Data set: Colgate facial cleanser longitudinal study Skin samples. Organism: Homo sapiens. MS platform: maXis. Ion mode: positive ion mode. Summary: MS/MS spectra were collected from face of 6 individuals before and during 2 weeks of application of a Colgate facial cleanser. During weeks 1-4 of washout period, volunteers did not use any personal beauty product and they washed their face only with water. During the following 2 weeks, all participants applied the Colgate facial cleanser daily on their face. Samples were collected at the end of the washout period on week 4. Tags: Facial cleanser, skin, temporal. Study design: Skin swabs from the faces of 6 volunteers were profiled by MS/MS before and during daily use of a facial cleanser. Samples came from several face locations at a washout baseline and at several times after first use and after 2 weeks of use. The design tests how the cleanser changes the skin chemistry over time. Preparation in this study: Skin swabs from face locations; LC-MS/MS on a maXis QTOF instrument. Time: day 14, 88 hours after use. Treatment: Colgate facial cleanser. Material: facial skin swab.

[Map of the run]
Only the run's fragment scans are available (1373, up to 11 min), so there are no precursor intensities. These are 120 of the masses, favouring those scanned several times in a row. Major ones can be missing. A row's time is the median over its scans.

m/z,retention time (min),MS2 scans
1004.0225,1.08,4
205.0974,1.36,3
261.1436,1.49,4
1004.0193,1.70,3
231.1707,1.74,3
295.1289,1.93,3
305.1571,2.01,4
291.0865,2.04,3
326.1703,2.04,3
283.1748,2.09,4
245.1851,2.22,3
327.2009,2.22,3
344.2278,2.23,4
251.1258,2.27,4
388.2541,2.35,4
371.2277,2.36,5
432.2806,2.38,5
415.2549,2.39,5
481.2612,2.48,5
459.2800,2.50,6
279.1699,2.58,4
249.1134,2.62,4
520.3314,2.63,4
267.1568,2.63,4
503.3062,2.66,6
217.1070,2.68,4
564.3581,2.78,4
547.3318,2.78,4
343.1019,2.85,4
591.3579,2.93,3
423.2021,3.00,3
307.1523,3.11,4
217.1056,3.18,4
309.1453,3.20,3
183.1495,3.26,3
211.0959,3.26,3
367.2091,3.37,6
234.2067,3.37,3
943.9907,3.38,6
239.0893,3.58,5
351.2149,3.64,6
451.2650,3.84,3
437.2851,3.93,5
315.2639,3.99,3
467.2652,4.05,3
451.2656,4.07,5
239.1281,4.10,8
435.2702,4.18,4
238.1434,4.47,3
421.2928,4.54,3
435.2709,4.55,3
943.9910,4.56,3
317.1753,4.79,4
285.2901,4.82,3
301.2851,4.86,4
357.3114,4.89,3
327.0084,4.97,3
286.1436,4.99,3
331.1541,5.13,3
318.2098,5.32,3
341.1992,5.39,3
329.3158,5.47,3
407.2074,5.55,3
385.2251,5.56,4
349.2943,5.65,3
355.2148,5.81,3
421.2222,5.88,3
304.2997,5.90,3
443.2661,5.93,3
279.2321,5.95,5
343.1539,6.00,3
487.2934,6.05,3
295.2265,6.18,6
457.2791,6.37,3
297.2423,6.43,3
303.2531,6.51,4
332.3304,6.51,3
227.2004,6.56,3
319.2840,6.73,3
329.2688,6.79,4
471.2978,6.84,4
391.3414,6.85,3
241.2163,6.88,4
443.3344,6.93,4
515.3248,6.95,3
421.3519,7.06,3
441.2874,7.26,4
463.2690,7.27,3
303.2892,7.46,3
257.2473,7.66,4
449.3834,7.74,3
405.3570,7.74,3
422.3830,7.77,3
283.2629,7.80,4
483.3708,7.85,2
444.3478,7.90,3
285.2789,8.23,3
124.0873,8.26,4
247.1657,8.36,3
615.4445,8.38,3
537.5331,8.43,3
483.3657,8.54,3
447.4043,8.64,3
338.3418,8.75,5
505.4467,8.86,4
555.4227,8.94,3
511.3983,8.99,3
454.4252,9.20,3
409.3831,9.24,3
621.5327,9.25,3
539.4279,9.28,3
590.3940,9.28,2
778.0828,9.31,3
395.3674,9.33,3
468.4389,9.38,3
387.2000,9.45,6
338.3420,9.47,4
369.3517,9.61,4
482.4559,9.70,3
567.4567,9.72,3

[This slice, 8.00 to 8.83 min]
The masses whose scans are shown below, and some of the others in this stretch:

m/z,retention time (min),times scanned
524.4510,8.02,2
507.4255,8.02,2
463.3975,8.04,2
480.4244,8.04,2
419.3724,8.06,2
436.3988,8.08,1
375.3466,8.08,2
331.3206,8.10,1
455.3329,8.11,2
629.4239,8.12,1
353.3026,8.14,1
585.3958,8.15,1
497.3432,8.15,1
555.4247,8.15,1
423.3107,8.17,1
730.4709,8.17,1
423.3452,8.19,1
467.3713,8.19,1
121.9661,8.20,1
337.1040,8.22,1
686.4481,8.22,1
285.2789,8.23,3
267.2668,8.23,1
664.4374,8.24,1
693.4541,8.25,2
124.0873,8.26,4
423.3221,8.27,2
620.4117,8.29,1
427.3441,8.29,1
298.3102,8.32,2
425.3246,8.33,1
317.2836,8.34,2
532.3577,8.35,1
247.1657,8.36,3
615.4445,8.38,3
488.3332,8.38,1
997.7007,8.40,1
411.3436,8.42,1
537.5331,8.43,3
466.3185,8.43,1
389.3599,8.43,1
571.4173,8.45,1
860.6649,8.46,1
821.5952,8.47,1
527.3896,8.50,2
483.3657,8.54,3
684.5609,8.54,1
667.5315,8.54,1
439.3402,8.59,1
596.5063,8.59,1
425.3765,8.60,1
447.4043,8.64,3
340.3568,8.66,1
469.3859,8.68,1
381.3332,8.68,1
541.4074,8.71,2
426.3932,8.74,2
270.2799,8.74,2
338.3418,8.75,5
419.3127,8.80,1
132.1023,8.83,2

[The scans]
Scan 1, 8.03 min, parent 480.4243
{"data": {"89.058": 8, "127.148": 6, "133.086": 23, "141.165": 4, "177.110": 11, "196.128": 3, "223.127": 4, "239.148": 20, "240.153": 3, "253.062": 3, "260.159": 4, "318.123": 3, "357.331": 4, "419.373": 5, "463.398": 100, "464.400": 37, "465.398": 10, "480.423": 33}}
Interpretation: C26H58NO6+; most likely C26H54O6 as [M+NH4]+. No structure assigned.
Ranked candidates for C26H54O6 [M+NH4]+: 2-[2-[2-[2-(2-hexadecoxyethoxy)ethoxy]ethoxy]ethoxy]ethanol, CCCCCCCCCCCCCCCCOCCOCCOCCOCCOCCO, p=0.46 | something else, p=0.54
Annotated peaks: 127.148 = C9H19+ | 239.148 = C10H23O6+ | 419.373 = C24H51O5+ | 463.398 = C26H55O6+ | 480.423 = C26H58NO6+ precursor

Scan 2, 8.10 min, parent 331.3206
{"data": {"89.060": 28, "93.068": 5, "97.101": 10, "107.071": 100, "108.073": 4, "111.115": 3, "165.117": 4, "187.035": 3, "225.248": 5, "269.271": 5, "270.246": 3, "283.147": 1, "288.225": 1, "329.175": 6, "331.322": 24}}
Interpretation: Tentative composition C20H43O3+. A better scan would help confirm this.
Ranked candidates for C20H42O3 [M+H]+: 2-(2-hexadecoxyethoxy)ethanol, CCCCCCCCCCCCCCCCOCCOCCO, p=0.10 | 1-O-hexadecyl-2-O-methyl-glycerol, CCCCCCCCCCCCCCCCOCC(CO)OC, p=0.04 | 2-(2-hexadecan-6-yloxyethoxy)ethanol, CCCCCCCCCCC(CCCCC)OCCOCCO, p=0.03 | something else, p=0.83
Annotated peaks: 97.101 = C7H13+ | 107.071 = C4H11O3+ | 331.322 = C20H43O3+ precursor

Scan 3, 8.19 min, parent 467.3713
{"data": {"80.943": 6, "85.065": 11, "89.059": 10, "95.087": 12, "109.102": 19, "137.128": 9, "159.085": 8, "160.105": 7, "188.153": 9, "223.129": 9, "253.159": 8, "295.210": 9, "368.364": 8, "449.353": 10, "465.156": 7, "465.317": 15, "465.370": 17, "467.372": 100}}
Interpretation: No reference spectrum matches. No confident formula. Fragments with one fitting formula: 109.102 C8H13+, 89.059 C4H9O2+.

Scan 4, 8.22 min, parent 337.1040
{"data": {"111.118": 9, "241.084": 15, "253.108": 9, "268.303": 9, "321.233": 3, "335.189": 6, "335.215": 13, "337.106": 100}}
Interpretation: Tentative composition C18H18NaO5+.

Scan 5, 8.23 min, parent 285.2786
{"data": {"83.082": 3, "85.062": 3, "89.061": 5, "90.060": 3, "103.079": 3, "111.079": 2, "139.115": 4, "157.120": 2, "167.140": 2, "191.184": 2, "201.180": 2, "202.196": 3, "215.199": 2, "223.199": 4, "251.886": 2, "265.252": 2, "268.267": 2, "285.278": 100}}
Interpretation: C18H37O2+; most likely C18H36O2 as [M+H]+. No structure assigned.

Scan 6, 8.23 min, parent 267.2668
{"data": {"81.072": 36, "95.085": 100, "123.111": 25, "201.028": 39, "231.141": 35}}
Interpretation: Composition C18H35O+; not identified further.

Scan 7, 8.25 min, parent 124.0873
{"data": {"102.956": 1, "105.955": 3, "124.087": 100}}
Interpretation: Tentative composition C6H10N3+. A better scan would help confirm this.

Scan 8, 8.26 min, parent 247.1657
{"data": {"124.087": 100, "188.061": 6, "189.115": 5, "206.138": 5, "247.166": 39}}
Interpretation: Tentative composition C12H19N6+.
Annotated peaks: 124.087 = C6H10N3+ | 189.115 = C10H13N4+ | 206.138 = C10H16N5+ | 247.166 = C12H19N6+ precursor

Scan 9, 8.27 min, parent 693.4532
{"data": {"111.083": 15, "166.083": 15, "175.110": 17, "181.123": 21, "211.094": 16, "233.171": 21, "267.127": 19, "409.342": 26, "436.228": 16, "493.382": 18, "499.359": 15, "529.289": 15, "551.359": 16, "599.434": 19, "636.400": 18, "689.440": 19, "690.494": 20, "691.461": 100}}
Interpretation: Tentative composition C37H66NaO10+. A better scan would help confirm this.

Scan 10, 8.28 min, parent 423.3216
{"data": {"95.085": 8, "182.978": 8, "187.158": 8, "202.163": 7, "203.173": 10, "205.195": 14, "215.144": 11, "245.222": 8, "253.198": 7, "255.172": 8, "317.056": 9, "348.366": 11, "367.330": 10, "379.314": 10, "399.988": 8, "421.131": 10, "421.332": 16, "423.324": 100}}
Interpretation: Tentative composition C29H43O2+. A better scan would help confirm this.

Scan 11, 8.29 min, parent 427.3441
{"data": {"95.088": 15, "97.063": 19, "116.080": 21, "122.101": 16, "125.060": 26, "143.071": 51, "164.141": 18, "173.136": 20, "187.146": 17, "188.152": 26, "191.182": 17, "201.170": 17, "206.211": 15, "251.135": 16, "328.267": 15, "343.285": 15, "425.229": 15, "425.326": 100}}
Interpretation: Tentative composition C25H47O5+. A better scan would help confirm this. Much of the strong signal is not assigned to this ion.

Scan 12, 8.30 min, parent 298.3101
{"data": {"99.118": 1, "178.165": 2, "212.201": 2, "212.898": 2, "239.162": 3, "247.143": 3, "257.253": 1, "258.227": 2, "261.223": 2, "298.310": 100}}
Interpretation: C19H40NO+; most likely C19H39NO as [M+H]+. No structure assigned.

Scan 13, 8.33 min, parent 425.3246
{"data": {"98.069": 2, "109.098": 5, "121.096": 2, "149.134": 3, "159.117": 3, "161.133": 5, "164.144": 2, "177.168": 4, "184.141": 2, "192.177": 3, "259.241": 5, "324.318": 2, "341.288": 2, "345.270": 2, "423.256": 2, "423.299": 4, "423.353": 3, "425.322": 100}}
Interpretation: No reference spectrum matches. No confident formula. Fragments with one fitting formula: 164.144 C11H18N+, 161.133 C12H17+, 159.117 C12H15+, 121.096 C4H13N2O2+.

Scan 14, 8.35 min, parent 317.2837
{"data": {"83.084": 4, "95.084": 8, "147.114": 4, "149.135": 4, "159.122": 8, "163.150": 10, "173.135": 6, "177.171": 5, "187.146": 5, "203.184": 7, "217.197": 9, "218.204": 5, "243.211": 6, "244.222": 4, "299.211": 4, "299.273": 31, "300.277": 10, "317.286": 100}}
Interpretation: Composition C22H37O+; not identified further.

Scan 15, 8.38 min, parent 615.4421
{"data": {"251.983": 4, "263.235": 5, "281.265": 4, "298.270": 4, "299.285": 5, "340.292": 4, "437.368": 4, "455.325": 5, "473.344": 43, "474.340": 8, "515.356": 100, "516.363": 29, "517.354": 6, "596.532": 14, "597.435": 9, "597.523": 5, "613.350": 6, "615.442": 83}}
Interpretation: Tentative composition C34H63O9+. A better scan would help confirm this.
Ranked candidates for C34H62O9 [M+H]+: CCCCCCCCCCCCOCCOCCOCCOCCOCCOCCOCCOCCOc1ccccc1, p=0.11 | something else, p=0.89
Annotated peaks: 263.235 = C18H31O+ | 473.344 = C26H49O7+ | 515.356 = C28H51O8+ | 517.354 = C31H49O6+ | 597.435 = C34H61O8+ | 615.442 = C34H63O9+ precursor

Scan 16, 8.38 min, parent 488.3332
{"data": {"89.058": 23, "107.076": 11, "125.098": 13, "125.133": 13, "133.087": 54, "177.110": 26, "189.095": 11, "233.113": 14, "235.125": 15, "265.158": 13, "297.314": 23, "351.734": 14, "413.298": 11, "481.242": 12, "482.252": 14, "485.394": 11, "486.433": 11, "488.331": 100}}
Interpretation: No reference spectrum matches. No confident formula. Fragments with one fitting formula: 125.133 C9H17+.

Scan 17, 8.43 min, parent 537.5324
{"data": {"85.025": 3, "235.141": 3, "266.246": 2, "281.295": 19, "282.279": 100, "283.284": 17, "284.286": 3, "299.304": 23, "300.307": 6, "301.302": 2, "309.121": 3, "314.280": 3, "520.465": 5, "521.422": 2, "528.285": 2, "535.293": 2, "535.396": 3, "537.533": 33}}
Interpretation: Tentatively N-[2-(hexadecanoylamino)ethyl]hexadecanamide, CCCCCCCCCCCCCCCC(=O)NCCNC(=O)CCCCCCCCCCCCCCC or a related isomer (C34H68N2O2, [M+H]+). Likely class: Fatty Acyls.
Annotated peaks: 281.295 = C18H37N2+ | 282.279 = C18H36NO+ | 299.304 = C18H39N2O+ | 537.533 = C34H69N2O2+ precursor

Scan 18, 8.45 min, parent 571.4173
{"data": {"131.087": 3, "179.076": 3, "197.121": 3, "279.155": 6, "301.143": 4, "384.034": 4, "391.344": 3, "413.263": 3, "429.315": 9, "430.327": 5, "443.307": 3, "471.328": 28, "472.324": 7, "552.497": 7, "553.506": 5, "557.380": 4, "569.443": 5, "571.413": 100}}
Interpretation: Tentative composition C30H60NaO8+.
Annotated peaks: 131.087 = C10H11+ | 391.344 = C22H47O5+ | 429.315 = C22H46NaO6+ | 471.328 = C24H48NaO7+ | 571.413 = C30H60NaO8+ precursor

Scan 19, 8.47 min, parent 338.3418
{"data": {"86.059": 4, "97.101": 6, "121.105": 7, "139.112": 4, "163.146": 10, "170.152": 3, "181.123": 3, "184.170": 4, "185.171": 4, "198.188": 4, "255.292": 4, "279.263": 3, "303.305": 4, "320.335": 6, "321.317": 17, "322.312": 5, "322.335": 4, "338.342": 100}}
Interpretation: Probably FA 22:1 amide, C22H43NO, as [M+H]+.

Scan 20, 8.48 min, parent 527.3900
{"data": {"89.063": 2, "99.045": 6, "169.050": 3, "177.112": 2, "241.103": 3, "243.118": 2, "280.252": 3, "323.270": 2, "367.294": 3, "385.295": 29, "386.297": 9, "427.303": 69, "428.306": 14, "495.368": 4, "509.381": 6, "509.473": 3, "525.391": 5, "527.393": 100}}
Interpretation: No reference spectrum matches. No confident formula.

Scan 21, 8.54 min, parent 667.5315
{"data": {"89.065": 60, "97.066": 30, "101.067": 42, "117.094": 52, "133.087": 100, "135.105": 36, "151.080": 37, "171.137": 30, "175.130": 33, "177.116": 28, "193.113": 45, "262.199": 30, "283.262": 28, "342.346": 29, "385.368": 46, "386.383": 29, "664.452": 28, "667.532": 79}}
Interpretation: Tentative composition C36H75O10+. A better scan would help confirm this. Much of the strong signal is not assigned to this ion.

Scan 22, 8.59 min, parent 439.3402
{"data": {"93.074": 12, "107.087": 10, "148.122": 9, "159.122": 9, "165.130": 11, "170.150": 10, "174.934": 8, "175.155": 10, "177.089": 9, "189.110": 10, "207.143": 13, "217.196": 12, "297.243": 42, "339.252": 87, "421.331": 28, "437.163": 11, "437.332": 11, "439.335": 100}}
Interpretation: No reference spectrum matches. Tentative formulas, best first: C27H43N4O+ 0.10. Mass differences fit H2O to 421.331.

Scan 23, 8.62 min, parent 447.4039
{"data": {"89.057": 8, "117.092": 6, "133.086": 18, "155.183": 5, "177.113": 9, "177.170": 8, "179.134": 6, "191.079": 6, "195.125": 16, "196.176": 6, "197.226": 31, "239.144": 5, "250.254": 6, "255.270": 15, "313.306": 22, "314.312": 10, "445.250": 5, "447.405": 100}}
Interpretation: Tentative composition C26H55O5+.

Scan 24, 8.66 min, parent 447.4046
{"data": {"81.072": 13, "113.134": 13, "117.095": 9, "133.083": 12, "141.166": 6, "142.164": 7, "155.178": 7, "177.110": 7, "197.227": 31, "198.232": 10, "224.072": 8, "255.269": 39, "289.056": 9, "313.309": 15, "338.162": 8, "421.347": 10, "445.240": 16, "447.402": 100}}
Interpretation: Tentative composition C26H55O5+. A better scan would help confirm this.

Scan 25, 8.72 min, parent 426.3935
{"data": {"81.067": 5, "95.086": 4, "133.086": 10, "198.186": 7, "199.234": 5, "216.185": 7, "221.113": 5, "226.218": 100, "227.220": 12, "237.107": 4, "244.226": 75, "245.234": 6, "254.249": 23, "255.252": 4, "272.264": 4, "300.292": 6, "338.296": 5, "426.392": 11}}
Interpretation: C26H52NO3+; most likely C26H51NO3 as [M+H]+. No structure assigned. Likely class: Fatty Acyls.
Annotated peaks: 95.086 = C7H11+ | 198.186 = C12H24NO+ | 226.218 = C14H28NO+ | 244.226 = C14H30NO2+ | 254.249 = C16H32NO+ | 426.392 = C26H52NO3+ precursor

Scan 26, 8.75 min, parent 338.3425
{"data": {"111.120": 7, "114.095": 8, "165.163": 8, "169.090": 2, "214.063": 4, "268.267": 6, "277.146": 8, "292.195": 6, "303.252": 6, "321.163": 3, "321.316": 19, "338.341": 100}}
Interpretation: Tentative composition C22H44NO+.

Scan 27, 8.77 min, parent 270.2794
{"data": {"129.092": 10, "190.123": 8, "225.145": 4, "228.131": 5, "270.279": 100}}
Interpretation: Tentative composition C17H36NO+. A better scan would help confirm this.

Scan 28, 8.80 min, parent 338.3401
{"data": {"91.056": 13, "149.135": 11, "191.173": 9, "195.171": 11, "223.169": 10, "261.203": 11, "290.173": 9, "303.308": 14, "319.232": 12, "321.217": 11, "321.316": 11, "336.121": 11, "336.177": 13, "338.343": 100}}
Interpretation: Composition C22H44NO+; not identified further. A better scan would help confirm this.

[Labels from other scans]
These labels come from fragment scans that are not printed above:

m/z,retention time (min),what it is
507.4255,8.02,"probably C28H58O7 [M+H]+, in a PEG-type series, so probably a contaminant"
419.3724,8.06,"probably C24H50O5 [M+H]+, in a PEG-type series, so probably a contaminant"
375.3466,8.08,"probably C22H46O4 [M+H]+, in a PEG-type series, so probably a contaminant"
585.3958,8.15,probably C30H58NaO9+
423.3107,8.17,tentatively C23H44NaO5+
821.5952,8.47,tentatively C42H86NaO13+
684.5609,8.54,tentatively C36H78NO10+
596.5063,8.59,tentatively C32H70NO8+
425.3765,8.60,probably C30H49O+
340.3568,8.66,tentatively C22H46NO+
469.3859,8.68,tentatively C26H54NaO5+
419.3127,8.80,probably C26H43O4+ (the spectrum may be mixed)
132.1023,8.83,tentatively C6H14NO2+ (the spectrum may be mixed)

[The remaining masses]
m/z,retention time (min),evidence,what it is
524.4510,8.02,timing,"probably [M+NH4]+ of the molecule that gives 507.4255 (C28H58O7), in a PEG-type series, so probably a contaminant"
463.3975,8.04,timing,probably [M+H]+ of the molecule that gives 480.4244 (C26H54O6)
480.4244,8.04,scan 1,probably C26H54O6 [M+NH4]+
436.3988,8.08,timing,"probably [M+NH4]+ of the molecule that gives 419.3724 (C24H50O5), in a PEG-type series, so probably a contaminant"
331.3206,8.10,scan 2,"tentatively C20H43O3+, in a PEG-type series, so probably a contaminant"
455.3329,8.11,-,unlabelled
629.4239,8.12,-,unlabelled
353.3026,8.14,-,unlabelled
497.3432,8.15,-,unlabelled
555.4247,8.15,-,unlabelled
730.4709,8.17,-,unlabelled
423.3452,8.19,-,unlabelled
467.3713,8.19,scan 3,unlabelled
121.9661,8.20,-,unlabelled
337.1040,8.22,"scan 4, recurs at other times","tentatively C18H18NaO5+ (perhaps background, or a peak's tail)"
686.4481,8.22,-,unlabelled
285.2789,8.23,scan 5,probably C18H36O2 [M+H]+
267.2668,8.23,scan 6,probably C18H35O+
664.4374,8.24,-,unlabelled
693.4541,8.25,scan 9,tentatively C37H66NaO10+
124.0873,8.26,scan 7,tentatively C6H10N3+
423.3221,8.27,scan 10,tentatively C29H43O2+
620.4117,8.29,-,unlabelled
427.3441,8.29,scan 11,tentatively C25H47O5+ (the spectrum may be mixed)
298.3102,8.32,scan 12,probably C19H39NO [M+H]+
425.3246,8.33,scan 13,unlabelled
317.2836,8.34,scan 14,probably C22H37O+
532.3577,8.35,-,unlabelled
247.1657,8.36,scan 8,tentatively C12H19N6+
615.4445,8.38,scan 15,"tentatively C34H63O9+, in a PEG-type series, so probably a contaminant"
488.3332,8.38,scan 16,unlabelled
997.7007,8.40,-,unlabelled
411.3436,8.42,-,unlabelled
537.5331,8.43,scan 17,"tentatively N-[2-(hexadecanoylamino)ethyl]hexadecanamide or an isomer, C34H68N2O2 [M+H]+, usually a lab contaminant"
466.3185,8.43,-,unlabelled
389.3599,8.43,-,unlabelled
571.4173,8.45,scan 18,"tentatively C30H60NaO8+, in a PEG-type series, so probably a contaminant"
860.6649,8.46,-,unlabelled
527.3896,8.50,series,"probably a PEG-type polymer or detergent, in a series with steps of C2H4O"
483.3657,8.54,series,"probably a PEG-type polymer or detergent, in a series with steps of C2H4O"
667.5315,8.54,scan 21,tentatively C36H75O10+ (the spectrum may be mixed)
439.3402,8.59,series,"probably a PEG-type polymer or detergent, in a series with steps of C2H4O"
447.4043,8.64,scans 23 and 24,tentatively C26H55O5+
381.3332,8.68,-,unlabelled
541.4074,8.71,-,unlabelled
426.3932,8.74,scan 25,probably C26H51NO3 [M+H]+
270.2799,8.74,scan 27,tentatively C17H36NO+
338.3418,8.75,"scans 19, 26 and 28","likely FA 22:1 amide, C22H43NO [M+H]+, usually a lab contaminant"

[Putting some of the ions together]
- At 8.02 min, 2 masses probably come from one molecule, C28H58O7, in a PEG-type series, so probably a contaminant: 507.4255 [M+H]+ and 524.4510 [M+NH4]+.
- At 8.04 min, 2 masses probably come from one molecule, C26H54O6: 480.4244 [M+NH4]+ and 463.3975 [M+H]+.
- At 8.06 min, 2 masses probably come from one molecule, C24H50O5, in a PEG-type series, so probably a contaminant: 419.3724 [M+H]+ and 436.3988 [M+NH4]+.